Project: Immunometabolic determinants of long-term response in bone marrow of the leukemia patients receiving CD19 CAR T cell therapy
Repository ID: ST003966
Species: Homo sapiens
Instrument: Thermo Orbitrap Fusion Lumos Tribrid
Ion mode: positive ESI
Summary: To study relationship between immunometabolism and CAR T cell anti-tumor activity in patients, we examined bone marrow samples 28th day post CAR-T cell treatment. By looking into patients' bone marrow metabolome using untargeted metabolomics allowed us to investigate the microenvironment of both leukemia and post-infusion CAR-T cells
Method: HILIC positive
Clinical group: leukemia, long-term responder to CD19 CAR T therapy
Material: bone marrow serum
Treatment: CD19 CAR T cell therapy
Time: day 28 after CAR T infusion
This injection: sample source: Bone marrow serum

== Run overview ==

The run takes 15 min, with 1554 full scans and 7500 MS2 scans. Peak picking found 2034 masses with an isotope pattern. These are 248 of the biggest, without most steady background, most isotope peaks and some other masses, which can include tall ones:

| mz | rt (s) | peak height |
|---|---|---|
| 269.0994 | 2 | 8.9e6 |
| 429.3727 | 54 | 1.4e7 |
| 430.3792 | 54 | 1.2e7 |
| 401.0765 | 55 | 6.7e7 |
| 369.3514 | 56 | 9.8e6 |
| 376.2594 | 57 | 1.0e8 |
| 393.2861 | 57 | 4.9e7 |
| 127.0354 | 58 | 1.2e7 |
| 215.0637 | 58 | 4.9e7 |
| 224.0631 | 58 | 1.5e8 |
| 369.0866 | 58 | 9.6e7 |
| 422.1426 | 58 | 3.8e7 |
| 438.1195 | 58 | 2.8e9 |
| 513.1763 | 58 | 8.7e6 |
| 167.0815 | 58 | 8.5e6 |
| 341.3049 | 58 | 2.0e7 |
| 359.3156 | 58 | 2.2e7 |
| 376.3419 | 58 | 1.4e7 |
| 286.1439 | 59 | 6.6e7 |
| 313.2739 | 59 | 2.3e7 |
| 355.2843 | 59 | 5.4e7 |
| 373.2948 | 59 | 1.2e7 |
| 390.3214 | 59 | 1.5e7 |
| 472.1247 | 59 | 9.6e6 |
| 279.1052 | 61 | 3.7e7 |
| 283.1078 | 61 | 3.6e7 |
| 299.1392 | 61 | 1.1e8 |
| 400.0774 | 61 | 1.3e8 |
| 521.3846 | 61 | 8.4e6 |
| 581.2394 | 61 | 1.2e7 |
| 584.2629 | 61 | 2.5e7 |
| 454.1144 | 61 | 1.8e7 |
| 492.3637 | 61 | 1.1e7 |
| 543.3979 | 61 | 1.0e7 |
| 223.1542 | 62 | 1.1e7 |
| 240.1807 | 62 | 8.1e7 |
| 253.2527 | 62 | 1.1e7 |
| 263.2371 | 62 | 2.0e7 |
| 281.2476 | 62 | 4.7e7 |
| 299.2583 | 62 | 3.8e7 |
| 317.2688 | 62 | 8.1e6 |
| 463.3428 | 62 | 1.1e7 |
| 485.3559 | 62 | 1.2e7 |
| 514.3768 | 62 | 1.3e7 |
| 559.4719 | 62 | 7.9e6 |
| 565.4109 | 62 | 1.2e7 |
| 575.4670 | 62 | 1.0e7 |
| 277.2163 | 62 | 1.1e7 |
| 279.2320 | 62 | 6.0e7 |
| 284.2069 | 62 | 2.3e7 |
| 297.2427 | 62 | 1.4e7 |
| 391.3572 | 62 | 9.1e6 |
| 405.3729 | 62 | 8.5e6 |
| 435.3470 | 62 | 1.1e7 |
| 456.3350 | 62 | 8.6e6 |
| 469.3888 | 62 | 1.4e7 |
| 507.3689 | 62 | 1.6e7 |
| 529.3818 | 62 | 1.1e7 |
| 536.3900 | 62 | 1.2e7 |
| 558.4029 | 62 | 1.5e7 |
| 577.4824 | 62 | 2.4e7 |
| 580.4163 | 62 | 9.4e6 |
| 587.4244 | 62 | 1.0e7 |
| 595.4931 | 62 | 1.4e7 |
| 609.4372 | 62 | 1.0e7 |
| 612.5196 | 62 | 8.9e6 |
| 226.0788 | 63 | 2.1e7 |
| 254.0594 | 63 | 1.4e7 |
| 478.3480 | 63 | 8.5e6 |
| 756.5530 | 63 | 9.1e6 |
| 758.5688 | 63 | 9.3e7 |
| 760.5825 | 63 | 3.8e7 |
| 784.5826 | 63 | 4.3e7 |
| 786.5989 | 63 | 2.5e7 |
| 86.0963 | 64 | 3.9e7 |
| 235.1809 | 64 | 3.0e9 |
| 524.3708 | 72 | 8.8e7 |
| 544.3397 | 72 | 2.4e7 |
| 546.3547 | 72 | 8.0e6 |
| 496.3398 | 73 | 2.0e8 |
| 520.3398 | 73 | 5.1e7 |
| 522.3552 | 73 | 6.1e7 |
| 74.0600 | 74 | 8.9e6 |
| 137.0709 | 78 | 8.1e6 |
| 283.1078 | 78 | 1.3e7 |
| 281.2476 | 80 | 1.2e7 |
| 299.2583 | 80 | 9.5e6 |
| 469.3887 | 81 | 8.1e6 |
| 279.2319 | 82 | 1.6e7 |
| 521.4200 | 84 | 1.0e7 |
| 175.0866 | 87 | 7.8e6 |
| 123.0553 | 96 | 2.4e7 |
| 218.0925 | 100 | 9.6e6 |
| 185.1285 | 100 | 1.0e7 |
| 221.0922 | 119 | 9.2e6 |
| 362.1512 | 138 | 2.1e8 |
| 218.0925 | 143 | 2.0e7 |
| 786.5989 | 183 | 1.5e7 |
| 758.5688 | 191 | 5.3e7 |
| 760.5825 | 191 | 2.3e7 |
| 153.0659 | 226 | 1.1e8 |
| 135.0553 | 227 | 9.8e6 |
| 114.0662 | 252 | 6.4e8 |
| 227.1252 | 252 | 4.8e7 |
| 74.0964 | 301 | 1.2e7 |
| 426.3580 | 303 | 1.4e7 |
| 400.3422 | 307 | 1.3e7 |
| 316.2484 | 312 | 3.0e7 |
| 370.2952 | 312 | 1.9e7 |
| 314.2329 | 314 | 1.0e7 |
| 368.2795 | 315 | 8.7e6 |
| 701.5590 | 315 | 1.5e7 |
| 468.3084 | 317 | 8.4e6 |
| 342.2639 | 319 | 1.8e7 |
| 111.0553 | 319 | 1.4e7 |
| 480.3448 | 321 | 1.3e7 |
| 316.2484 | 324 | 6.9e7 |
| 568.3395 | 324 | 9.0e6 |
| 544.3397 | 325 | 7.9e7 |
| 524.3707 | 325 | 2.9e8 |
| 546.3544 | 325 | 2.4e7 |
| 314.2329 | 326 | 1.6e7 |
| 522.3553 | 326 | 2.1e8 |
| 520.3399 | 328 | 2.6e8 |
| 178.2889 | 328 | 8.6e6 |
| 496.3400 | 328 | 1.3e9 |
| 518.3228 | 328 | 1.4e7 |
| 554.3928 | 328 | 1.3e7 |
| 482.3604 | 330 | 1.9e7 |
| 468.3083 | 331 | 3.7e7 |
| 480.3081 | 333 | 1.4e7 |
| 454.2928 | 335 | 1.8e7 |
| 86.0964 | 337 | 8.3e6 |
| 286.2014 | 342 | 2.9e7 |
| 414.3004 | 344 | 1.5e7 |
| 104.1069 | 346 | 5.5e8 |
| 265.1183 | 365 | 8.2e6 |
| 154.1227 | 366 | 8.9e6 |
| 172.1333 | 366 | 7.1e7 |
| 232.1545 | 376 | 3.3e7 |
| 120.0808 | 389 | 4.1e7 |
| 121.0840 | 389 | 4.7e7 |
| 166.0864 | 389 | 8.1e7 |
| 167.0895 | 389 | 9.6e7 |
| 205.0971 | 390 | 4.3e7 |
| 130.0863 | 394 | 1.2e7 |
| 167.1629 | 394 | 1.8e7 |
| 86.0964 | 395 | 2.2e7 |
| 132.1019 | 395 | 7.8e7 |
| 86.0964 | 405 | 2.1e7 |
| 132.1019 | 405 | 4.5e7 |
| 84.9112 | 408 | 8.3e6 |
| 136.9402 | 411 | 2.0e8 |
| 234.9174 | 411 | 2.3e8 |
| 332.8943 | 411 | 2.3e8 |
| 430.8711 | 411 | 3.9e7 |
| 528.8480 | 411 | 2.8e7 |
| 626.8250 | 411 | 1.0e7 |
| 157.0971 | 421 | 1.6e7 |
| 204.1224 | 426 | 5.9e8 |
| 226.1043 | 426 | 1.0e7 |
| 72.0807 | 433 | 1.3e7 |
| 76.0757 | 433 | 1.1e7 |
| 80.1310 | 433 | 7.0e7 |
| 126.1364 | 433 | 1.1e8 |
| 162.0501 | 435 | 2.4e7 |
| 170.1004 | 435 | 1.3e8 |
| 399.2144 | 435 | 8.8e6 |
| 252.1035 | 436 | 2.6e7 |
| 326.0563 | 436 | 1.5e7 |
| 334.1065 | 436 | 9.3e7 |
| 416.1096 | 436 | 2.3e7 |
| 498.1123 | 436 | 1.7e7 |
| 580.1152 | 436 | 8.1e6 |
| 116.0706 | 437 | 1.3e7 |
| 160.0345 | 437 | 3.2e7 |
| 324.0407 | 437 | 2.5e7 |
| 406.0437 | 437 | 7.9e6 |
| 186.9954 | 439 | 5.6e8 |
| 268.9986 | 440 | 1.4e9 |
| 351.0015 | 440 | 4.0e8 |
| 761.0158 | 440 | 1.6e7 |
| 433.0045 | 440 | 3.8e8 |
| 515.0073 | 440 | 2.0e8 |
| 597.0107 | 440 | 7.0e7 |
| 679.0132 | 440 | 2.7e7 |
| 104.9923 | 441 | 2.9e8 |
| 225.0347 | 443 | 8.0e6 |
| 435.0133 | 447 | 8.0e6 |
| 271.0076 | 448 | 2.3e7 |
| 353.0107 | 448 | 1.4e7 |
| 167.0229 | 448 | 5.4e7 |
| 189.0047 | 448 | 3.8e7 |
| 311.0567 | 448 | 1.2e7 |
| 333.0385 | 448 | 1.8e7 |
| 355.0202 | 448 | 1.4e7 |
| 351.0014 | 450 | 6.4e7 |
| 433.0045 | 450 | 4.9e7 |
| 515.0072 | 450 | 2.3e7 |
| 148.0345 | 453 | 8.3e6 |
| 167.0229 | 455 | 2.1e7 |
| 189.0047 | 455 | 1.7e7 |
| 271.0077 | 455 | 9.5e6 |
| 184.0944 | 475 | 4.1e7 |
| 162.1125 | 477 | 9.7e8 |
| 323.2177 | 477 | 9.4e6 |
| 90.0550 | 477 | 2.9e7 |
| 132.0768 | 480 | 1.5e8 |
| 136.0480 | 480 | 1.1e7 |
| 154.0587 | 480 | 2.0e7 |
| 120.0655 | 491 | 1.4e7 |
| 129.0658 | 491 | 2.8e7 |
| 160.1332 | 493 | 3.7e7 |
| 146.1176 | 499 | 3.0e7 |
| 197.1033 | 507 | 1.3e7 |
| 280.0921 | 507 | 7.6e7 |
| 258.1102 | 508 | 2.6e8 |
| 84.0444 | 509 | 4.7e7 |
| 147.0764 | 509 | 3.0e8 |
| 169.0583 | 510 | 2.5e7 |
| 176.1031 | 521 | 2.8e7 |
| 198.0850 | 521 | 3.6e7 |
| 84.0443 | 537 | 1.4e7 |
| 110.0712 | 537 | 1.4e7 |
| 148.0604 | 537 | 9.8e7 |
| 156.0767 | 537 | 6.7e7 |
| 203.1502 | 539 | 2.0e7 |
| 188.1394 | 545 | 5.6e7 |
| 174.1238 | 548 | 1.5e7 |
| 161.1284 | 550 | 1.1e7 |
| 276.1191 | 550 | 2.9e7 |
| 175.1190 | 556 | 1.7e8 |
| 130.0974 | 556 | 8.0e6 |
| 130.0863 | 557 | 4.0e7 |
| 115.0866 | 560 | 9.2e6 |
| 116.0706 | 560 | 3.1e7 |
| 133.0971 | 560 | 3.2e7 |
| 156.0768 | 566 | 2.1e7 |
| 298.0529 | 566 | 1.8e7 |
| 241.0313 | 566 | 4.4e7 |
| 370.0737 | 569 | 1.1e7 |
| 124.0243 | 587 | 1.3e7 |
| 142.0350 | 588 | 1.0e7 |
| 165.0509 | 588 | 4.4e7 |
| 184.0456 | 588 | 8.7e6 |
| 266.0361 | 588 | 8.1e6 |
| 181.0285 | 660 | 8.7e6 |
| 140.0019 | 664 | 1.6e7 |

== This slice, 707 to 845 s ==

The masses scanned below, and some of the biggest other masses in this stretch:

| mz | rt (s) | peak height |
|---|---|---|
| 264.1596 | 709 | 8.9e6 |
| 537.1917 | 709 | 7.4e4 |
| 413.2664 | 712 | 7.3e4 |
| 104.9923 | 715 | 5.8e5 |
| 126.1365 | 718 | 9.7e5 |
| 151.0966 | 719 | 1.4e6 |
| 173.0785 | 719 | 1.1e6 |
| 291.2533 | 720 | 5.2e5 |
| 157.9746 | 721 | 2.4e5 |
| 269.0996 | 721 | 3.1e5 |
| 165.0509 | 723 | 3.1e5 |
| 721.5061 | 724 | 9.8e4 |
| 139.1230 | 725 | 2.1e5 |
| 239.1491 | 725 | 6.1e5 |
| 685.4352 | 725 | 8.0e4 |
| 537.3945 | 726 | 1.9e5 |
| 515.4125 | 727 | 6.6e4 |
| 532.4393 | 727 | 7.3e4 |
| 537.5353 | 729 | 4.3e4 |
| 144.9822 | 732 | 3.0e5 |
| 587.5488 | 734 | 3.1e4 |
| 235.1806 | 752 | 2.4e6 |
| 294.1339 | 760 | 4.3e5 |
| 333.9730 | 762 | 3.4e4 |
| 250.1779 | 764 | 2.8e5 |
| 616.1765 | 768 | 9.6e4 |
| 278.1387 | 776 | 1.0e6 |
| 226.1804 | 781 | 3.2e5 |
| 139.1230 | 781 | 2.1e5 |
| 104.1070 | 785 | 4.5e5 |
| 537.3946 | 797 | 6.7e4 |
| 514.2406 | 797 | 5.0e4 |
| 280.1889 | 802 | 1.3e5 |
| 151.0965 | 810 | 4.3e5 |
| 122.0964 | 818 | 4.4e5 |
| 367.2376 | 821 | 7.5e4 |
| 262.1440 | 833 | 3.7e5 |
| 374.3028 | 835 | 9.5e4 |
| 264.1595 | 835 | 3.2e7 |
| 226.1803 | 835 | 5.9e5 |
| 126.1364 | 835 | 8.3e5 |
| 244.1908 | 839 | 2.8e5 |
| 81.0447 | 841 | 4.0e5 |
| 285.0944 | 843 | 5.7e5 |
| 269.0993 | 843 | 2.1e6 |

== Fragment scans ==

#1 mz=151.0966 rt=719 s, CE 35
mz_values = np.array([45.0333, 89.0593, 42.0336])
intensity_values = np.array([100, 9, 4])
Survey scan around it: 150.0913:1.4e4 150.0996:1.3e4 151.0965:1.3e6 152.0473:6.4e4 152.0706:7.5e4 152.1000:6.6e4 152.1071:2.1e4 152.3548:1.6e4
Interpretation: Likely Triethylene glycol, OCCOCCOCCO (C6H14O4, [M+H]+). Likely class: Organooxygen compounds.
Structure candidates for C6H14O4 [M+H]+, most likely first:
- Triethylene glycol, OCCOCCOCCO: 0.77
- other: 0.23
Peaks:
- 89.0593 C4H9O2+
- 45.0333 C2H5O+

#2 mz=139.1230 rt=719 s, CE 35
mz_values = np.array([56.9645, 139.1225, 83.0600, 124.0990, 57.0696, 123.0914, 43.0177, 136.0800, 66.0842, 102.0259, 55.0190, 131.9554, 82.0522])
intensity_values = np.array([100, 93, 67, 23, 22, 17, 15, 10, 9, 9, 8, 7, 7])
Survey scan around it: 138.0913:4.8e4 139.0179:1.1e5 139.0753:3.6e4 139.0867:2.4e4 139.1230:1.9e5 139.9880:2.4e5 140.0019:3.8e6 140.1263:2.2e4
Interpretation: Ion formula probably C8H15N2+. Another ion of the same compound would help confirm this. The spectrum may be mixed.
Peaks:
- 139.1225 C8H15N2+ (precursor)
- 123.0914 C7H11N2+
- 83.0600 C4H7N2+
- 57.0696 C4H9+

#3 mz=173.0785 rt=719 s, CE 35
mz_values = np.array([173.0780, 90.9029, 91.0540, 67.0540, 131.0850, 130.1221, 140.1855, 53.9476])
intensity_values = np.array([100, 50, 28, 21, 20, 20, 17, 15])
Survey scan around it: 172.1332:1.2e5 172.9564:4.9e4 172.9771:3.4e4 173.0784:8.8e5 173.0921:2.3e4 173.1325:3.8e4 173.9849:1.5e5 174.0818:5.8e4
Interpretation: Ion formula probably C6H14NaO4+. A better scan would help confirm this. Much of the strong signal is not assigned to this ion.

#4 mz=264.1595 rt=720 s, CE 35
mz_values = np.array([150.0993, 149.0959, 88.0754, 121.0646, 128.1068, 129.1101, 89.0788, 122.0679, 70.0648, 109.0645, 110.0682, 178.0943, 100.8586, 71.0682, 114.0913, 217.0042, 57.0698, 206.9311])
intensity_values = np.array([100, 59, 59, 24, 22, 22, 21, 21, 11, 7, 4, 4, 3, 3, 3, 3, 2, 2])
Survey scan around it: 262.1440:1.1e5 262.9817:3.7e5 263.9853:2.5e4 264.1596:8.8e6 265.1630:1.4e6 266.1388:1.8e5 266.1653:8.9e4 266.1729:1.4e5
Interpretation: C15H22NO3+; most likely C15H21NO3 as [M+H]+. No structure assigned.
Structure candidates for C15H21NO3 [M+H]+, most likely first:
- 1-(4-methoxyphenyl)-2-methyl-2-morpholin-4-ylpropan-1-one, COc1ccc(C(=O)C(C)(C)N2CCOCC2)cc1: 0.27
- 1-(3-methoxyphenyl)-2-methyl-2-morpholin-4-ylpropan-1-one, COc1cccc(C(=O)C(C)(C)N2CCOCC2)c1: 0.05
- 2-(4-methoxyphenyl)-2-methyl-1-morpholin-4-ylpropan-1-one, COc1ccc(C(C)(C)C(=O)N2CCOCC2)cc1: 0.04
- other: 0.64
Peaks:
- 149.0959 C10H13O+
- 128.1068 C7H14NO+
- 121.0646 C8H9O+
- 109.0645 C7H9O+
- 88.0754 C4H10NO+
- 70.0648 C4H8N+

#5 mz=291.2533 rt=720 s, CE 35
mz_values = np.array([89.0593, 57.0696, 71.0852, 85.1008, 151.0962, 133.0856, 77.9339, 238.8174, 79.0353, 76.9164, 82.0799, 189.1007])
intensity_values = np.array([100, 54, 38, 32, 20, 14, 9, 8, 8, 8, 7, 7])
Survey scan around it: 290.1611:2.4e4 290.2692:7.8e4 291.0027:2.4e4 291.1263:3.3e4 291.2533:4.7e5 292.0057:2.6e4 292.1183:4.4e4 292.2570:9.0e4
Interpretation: [M+H]+ of C16H34O4; probably 2-[2-(2-decoxyethoxy)ethoxy]ethanol, CCCCCCCCCCOCCOCCOCCO or a near isomer.
Peaks:
- 151.0962 C6H15O4+
- 85.1008 C6H13+
- 71.0852 C5H11+
- 57.0696 C4H9+

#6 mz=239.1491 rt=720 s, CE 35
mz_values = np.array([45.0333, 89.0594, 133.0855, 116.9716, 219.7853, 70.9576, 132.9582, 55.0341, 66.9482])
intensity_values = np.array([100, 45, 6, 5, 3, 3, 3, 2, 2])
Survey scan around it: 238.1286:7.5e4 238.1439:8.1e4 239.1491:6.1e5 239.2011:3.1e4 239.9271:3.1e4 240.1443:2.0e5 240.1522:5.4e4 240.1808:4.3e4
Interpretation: [M+H]+ of C10H22O6; probably pentaethylene glycol, OCCOCCOCCOCCOCCO or a near isomer. Likely class: Organooxygen compounds.
Structure candidates for C10H22O6 [M+H]+, most likely first:
- pentaethylene glycol, OCCOCCOCCOCCOCCO: 0.49
- other: 0.51
Peaks:
- 133.0855 C6H13O3+
- 89.0594 C4H9O2+
- 45.0333 C2H5O+

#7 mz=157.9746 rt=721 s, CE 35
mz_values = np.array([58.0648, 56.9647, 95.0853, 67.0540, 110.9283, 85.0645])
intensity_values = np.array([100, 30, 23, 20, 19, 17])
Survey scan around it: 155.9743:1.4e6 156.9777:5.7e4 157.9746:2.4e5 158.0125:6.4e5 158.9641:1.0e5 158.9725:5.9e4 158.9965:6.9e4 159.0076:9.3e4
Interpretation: No confident match or formula. The spectrum may be mixed.

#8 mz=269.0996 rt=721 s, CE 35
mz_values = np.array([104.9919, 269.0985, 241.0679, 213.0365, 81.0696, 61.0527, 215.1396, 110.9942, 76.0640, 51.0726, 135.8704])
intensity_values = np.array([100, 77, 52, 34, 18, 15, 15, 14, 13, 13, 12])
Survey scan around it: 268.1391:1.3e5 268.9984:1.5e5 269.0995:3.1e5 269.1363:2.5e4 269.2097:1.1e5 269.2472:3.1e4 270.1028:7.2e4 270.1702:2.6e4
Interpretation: Composition C17H17OS+; not identified further. A better scan would help confirm this. Much of the strong signal is not assigned to this ion. The spectrum may be mixed.

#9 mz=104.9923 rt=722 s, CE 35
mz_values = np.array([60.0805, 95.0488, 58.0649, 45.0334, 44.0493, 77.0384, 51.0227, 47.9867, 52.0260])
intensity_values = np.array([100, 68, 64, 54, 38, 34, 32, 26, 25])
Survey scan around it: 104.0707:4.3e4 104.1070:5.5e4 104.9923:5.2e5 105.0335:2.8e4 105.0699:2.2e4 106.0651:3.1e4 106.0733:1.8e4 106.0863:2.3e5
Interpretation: Unknown.

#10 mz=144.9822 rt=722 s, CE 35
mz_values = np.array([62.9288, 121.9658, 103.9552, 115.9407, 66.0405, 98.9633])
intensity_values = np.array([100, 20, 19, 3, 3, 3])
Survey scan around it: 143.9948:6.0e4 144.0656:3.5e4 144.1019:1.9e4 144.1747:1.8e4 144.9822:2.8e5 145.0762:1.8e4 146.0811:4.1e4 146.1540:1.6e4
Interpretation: Reads as inorganic or metal-containing ion.

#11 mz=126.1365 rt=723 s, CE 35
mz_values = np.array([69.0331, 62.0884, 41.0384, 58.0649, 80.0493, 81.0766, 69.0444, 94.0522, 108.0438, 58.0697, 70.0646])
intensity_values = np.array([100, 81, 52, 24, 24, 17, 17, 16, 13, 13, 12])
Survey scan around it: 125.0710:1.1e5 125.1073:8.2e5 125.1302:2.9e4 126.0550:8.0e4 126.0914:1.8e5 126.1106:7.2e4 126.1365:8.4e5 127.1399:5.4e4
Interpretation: Unassigned.

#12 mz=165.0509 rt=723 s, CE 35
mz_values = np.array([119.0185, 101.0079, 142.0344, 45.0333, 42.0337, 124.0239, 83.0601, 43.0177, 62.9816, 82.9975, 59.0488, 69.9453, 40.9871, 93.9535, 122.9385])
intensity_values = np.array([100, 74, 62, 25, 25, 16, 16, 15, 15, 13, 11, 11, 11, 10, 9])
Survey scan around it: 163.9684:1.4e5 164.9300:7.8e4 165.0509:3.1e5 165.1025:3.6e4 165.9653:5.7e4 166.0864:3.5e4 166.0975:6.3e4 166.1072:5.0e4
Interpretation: Reads as magnesium adduct ion (MgC6H9N2O2+).

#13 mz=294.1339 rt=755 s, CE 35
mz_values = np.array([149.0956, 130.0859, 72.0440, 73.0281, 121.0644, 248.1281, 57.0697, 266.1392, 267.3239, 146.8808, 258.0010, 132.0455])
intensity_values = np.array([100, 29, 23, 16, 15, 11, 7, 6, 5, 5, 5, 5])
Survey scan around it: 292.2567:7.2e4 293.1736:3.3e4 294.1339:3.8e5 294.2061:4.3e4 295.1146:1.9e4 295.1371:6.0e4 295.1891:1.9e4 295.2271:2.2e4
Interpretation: C15H20NO5+; most likely C15H19NO5 as [M+H]+. No structure assigned.
Peaks:
- 248.1281 C14H18NO3+
- 149.0956 C10H13O+
- 130.0859 C6H12NO2+
- 121.0644 C8H9O+
- 73.0281 C3H5O2+
- 72.0440 C3H6NO+
- 57.0697 C4H9+

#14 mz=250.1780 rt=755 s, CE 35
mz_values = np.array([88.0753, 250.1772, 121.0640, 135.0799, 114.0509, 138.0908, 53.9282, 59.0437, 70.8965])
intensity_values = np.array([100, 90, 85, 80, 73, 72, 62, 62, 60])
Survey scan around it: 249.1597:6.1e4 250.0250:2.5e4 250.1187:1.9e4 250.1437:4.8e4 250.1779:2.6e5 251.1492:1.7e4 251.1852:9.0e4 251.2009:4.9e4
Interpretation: Composition C13H25NNaO2+; not identified further. Another ion of the same compound would help confirm this.
Peaks:
- 250.1772 C13H25NNaO2+ (precursor)
- 138.0908 C8H12NO+
- 135.0799 C9H11O+
- 121.0640 C8H9O+
- 88.0753 C4H10NO+

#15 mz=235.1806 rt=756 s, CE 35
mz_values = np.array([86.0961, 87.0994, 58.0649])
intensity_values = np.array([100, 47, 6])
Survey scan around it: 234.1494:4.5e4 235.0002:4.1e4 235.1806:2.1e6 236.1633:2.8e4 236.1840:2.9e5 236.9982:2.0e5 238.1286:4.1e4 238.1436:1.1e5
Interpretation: C14H23N2O+; most likely C14H22N2O as [M+H]+. No structure assigned.
Peaks:
- 86.0961 C5H12N+
- 58.0649 C3H8N+

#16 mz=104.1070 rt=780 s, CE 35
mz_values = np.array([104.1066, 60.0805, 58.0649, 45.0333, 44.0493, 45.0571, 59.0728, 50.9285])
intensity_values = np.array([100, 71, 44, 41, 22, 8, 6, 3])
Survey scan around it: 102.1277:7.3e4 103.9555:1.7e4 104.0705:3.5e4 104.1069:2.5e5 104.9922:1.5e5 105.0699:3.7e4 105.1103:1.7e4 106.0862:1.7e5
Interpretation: C5H14NO, seen as [M]+. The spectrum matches Choline, C[N+](C)(C)CCO (MSI level 2). Belongs to Organic nitrogen compounds > Organonitrogen compounds.
Peaks:
- 104.1066 C5H14NO+ (precursor)
- 60.0805 C3H10N+ protonated trimethylamine
- 58.0649 C3H8N+ dimethyliminium
- 45.0333 C2H5O+
- 44.0493 C2H6N+

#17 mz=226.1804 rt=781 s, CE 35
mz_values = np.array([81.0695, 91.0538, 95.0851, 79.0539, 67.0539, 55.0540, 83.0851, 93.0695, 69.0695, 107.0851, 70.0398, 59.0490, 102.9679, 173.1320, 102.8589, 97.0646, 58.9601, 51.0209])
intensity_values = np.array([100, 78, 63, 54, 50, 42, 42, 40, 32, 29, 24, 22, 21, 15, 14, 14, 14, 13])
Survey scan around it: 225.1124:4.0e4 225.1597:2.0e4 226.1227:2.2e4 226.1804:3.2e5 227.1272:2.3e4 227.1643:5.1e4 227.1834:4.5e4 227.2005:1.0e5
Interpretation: Composition C13H24NO2+; not identified further.
Peaks:
- 173.1320 C13H17+
- 107.0851 C8H11+
- 97.0646 C6H9O+
- 95.0851 C7H11+
- 93.0695 C7H9+
- 91.0538 C7H7+
- 83.0851 C6H11+
- 81.0695 C6H9+
- 79.0539 C6H7+
- 69.0695 C5H9+
- 67.0539 C5H7+
- 59.0490 C3H7O+
- 55.0540 C4H7+

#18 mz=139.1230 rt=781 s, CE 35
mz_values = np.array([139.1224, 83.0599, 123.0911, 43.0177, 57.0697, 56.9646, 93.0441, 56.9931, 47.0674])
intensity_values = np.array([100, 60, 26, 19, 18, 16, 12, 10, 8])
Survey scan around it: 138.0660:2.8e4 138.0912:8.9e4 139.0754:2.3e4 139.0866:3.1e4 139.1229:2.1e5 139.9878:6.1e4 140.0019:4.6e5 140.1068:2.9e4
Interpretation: Composition C8H15N2+; not identified further.
Peaks:
- 139.1224 C8H15N2+ (precursor)
- 123.0911 C7H11N2+
- 83.0599 C4H7N2+
- 57.0697 C4H9+

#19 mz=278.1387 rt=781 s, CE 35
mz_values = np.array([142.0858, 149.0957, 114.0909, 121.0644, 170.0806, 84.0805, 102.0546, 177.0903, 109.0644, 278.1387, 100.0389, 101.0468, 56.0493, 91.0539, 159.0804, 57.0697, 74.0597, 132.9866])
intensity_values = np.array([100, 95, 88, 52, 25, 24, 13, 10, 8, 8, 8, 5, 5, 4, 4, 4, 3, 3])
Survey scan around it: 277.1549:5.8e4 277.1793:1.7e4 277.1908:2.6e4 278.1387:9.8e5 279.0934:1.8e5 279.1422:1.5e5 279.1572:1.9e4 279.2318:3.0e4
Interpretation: C15H20NO4+; most likely C15H19NO4 as [M+H]+. No structure assigned. Likely class: Carboxylic acids and derivatives.
Peaks:
- 278.1387 C15H20NO4+ (precursor)
- 177.0903 C11H13O2+
- 170.0806 C8H12NO3+
- 149.0957 C10H13O+
- 142.0858 C7H12NO2+
- 121.0644 C8H9O+
- 114.0909 C6H12NO+
- 109.0644 C7H9O+
- 102.0546 C4H8NO2+
- 100.0389 C4H6NO2+
- 91.0539 C7H7+
- 84.0805 C5H10N+
- 56.0493 C3H6N+

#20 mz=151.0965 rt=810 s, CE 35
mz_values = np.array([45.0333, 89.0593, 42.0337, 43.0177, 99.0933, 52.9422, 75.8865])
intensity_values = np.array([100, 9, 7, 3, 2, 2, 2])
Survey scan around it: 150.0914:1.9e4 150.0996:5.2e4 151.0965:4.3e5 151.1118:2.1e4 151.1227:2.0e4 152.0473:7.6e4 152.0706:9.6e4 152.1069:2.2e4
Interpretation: Likely Triethylene glycol, OCCOCCOCCO (C6H14O4, [M+H]+). Likely class: Organooxygen compounds.
Structure candidates for C6H14O4 [M+H]+, most likely first:
- Triethylene glycol, OCCOCCOCCO: 0.77
- other: 0.23
Peaks:
- 89.0593 C4H9O2+
- 45.0333 C2H5O+

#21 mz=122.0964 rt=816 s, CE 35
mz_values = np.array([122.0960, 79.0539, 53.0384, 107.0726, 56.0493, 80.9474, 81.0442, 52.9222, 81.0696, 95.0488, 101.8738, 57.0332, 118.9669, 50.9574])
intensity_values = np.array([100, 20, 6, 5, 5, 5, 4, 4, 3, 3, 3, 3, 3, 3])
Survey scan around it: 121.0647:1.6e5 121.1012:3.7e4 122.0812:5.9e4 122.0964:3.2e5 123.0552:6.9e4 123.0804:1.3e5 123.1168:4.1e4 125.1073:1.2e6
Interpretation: C8H12N+; most likely C8H11N as [M+H]+. No structure assigned. A better scan would help confirm this.
Structure candidates for C8H11N [M+H]+, most likely first:
- 2,4,6-Trimethylpyridine, Cc1cc(C)nc(C)c1: 0.46
- 2,3,6-trimethylpyridine, Cc1ccc(C)c(C)n1: 0.06
- other: 0.48
Peaks:
- 122.0960 C8H12N+ (precursor)
- 107.0726 C7H9N+•
- 81.0696 C6H9+
- 79.0539 C6H7+
- 56.0493 C3H6N+
- 53.0384 C4H5+

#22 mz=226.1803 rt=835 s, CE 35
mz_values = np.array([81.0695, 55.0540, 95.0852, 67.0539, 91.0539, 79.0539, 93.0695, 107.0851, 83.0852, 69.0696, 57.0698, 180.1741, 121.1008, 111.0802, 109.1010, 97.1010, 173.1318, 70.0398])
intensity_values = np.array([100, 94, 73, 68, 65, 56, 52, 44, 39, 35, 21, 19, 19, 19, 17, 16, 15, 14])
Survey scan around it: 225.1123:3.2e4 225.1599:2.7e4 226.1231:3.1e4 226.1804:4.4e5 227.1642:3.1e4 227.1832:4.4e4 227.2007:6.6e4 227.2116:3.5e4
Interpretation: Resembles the [M+H-H2O]+ spectrum of FA 13:1;O2 (m/z 227.1642); the precursor differs by +HN -O. 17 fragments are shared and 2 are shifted. That gives C13H24NO2+. The scaffold is a hypothesis.
Peaks:
- 180.1741 C12H22N+
- 121.1008 C9H13+
- 111.0802 C7H11O+
- 109.1010 C8H13+
- 107.0851 C8H11+
- 97.1010 C7H13+
- 95.0852 C7H11+
- 93.0695 C7H9+
- 83.0852 C6H11+
- 81.0695 C6H9+
- 79.0539 C6H7+
- 69.0696 C5H9+
- 67.0539 C5H7+
- 57.0698 C4H9+
- 55.0540 C4H7+

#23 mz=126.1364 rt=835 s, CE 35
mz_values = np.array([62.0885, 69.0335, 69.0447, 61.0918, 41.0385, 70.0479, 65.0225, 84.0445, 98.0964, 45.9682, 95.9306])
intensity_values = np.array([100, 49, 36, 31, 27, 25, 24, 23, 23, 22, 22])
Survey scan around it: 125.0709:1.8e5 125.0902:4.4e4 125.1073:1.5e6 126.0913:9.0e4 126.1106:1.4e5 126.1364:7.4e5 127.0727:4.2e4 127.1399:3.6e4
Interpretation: Not annotated.

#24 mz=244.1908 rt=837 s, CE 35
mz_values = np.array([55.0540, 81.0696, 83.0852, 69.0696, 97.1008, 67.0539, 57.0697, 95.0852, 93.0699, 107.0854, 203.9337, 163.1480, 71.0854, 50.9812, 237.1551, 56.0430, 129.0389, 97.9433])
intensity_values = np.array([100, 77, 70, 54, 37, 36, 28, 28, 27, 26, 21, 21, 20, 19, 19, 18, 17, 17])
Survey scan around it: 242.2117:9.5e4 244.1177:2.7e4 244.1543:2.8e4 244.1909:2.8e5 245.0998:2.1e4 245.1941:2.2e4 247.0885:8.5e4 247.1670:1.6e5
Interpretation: C13H26NO3+; most likely C13H25NO3 as [M+H]+. No structure assigned.
Peaks:
- 163.1480 C12H19+
- 107.0854 C8H11+
- 97.1008 C7H13+
- 95.0852 C7H11+
- 93.0699 C7H9+
- 83.0852 C6H11+
- 81.0696 C6H9+
- 71.0854 C5H11+
- 69.0696 C5H9+
- 67.0539 C5H7+
- 57.0697 C4H9+
- 55.0540 C4H7+

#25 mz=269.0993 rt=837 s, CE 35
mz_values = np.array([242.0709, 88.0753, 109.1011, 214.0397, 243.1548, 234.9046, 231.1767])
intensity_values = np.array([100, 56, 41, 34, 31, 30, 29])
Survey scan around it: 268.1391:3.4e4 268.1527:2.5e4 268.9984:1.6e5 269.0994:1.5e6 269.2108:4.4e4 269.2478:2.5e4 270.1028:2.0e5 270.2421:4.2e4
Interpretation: Composition C17H17OS+; not identified further. A better scan would help confirm this. Much of the strong signal is not assigned to this ion.

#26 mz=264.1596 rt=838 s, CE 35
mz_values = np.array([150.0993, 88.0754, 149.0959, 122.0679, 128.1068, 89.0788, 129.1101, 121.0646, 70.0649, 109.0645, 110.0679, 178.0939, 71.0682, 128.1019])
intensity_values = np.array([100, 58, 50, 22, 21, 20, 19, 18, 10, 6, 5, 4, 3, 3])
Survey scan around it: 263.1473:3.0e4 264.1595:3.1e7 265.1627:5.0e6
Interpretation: C15H22NO3+; most likely C15H21NO3 as [M+H]+. No structure assigned. Much of the strong signal is not assigned to this ion.

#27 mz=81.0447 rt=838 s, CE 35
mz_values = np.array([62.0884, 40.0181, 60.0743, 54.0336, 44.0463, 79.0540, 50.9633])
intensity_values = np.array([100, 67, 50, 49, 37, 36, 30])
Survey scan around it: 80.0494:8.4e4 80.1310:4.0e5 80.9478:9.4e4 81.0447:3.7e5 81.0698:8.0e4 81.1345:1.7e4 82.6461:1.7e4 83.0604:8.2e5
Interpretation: Ion formula probably C4H5N2+. Much of the strong signal is not assigned to this ion.

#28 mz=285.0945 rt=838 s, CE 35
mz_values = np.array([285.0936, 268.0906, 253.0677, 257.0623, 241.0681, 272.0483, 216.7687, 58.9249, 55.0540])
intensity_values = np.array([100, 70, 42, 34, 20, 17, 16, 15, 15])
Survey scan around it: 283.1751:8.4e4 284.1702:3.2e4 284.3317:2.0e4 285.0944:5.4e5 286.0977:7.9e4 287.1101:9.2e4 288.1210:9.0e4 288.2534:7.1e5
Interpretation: Losses from the precursor: C2H4 to 257.0623, CH4O to 253.0677. Candidate ion formulas, none certain: C17H17O2S+, score 0.55; C11H18NaO7+, score 0.36. The first would be C17H16O2S as [M+H]+. Under C17H17O2S+: assigned ions: 257.0623 C15H13O2S+, 253.0677 C16H13OS+, 241.0681 C15H13OS+, 55.0540 C4H7+.

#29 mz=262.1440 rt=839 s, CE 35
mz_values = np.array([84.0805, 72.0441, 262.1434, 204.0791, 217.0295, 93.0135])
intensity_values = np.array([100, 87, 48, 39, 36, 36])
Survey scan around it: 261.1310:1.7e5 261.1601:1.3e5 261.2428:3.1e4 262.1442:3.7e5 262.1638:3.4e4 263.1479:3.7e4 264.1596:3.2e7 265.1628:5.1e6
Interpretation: Ion formula probably C15H20NO3+. A better scan would help confirm this.
Peaks:
- 262.1434 C15H20NO3+ (precursor)
- 84.0805 C5H10N+
- 72.0441 C3H6NO+

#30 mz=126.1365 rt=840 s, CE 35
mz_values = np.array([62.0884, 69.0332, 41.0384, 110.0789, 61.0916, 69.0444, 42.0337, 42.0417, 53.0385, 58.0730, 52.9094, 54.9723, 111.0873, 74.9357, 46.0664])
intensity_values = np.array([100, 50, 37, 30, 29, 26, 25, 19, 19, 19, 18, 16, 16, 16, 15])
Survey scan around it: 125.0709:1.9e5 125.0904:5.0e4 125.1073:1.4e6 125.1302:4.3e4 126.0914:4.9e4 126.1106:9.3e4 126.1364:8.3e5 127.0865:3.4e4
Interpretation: Losses from the precursor: C5H8 to 58.0730.

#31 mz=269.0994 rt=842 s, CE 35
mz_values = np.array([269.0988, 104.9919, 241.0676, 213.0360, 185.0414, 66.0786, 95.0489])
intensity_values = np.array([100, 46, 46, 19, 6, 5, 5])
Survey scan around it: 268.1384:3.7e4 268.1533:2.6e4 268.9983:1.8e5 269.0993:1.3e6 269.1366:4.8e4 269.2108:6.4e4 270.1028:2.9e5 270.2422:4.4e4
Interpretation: Composition C17H17OS+; not identified further.
Peaks:
- 269.0988 C17H17OS+ (precursor)
- 241.0676 C15H13OS+
- 213.0360 C13H9OS+
- 185.0414 C12H9S+
- 95.0489 C6H7O+

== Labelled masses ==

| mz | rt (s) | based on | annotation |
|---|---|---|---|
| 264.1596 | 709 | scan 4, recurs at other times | probably C15H21NO3 [M+H]+ (perhaps background, or a peak's tail) |
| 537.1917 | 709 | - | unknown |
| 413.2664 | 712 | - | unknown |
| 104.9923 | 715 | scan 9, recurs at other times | unknown (perhaps background, or a peak's tail) |
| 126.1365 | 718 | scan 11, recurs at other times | unknown (perhaps background, or a peak's tail) |
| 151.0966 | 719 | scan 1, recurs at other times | likely Triethylene glycol, C6H14O4 [M+H]+, usually a lab contaminant (perhaps background, or a peak's tail) |
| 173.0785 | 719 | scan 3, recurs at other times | tentatively C6H14NaO4+ (the spectrum may be mixed) (perhaps background, or a peak's tail) |
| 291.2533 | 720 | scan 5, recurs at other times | likely 2-[2-(2-decoxyethoxy)ethoxy]ethanol or an isomer, C16H34O4 [M+H]+, usually a lab contaminant (perhaps background, or a peak's tail) |
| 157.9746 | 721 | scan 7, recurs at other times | unknown (perhaps background, or a peak's tail) |
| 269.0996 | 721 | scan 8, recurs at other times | probably C17H17OS+ (the spectrum may be mixed) (perhaps background, or a peak's tail) |
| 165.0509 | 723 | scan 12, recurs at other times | probably a magnesium adduct ion (perhaps background, or a peak's tail) |
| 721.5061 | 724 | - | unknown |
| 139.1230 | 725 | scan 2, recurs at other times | tentatively C8H15N2+ (the spectrum may be mixed) (perhaps background, or a peak's tail) |
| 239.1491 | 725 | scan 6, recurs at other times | likely pentaethylene glycol or an isomer, C10H22O6 [M+H]+, usually a lab contaminant (perhaps background, or a peak's tail) |
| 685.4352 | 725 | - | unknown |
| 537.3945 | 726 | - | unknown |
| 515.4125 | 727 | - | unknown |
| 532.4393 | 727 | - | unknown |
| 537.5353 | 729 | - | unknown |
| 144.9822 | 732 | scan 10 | probably an inorganic or metal-containing ion |
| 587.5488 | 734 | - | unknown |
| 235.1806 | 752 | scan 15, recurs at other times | probably C14H22N2O [M+H]+ (perhaps background, or a peak's tail) |
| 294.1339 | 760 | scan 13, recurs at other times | probably C15H19NO5 [M+H]+ (perhaps background, or a peak's tail) |
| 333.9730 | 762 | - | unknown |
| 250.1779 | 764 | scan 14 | probably C13H25NNaO2+ |
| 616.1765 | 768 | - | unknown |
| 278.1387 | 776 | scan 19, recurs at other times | probably C15H19NO4 [M+H]+ (perhaps background, or a peak's tail) |
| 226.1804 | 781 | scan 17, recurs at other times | C13H24NO2+ (perhaps background, or a peak's tail) |
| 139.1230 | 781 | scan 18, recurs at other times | C8H15N2+ (perhaps background, or a peak's tail) |
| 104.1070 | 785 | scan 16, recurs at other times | putatively Choline, C5H14NO [M]+ (perhaps background, or a peak's tail) |
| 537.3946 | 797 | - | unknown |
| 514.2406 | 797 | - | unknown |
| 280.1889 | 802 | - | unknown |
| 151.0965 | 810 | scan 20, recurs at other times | likely Triethylene glycol, C6H14O4 [M+H]+, usually a lab contaminant (perhaps background, or a peak's tail) |
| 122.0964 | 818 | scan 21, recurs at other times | probably C8H11N [M+H]+ (perhaps background, or a peak's tail) |
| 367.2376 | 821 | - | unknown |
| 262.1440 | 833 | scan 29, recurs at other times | tentatively C15H20NO3+ (perhaps background, or a peak's tail) |
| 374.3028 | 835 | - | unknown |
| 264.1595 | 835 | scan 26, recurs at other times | probably C15H21NO3 [M+H]+ (the spectrum may be mixed) (perhaps background, or a peak's tail) |
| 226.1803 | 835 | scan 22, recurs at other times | C13H24NO2+ (perhaps background, or a peak's tail) |
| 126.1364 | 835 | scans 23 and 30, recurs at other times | unknown (perhaps background, or a peak's tail) |
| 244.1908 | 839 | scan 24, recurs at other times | probably C13H25NO3 [M+H]+ (perhaps background, or a peak's tail) |
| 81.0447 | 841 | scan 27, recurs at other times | tentatively C4H5N2+ (the spectrum may be mixed) (perhaps background, or a peak's tail) |
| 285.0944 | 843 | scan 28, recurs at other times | unknown (perhaps background, or a peak's tail) |
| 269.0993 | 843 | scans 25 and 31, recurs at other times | probably C17H17OS+ (the spectrum may be mixed) (perhaps background, or a peak's tail) |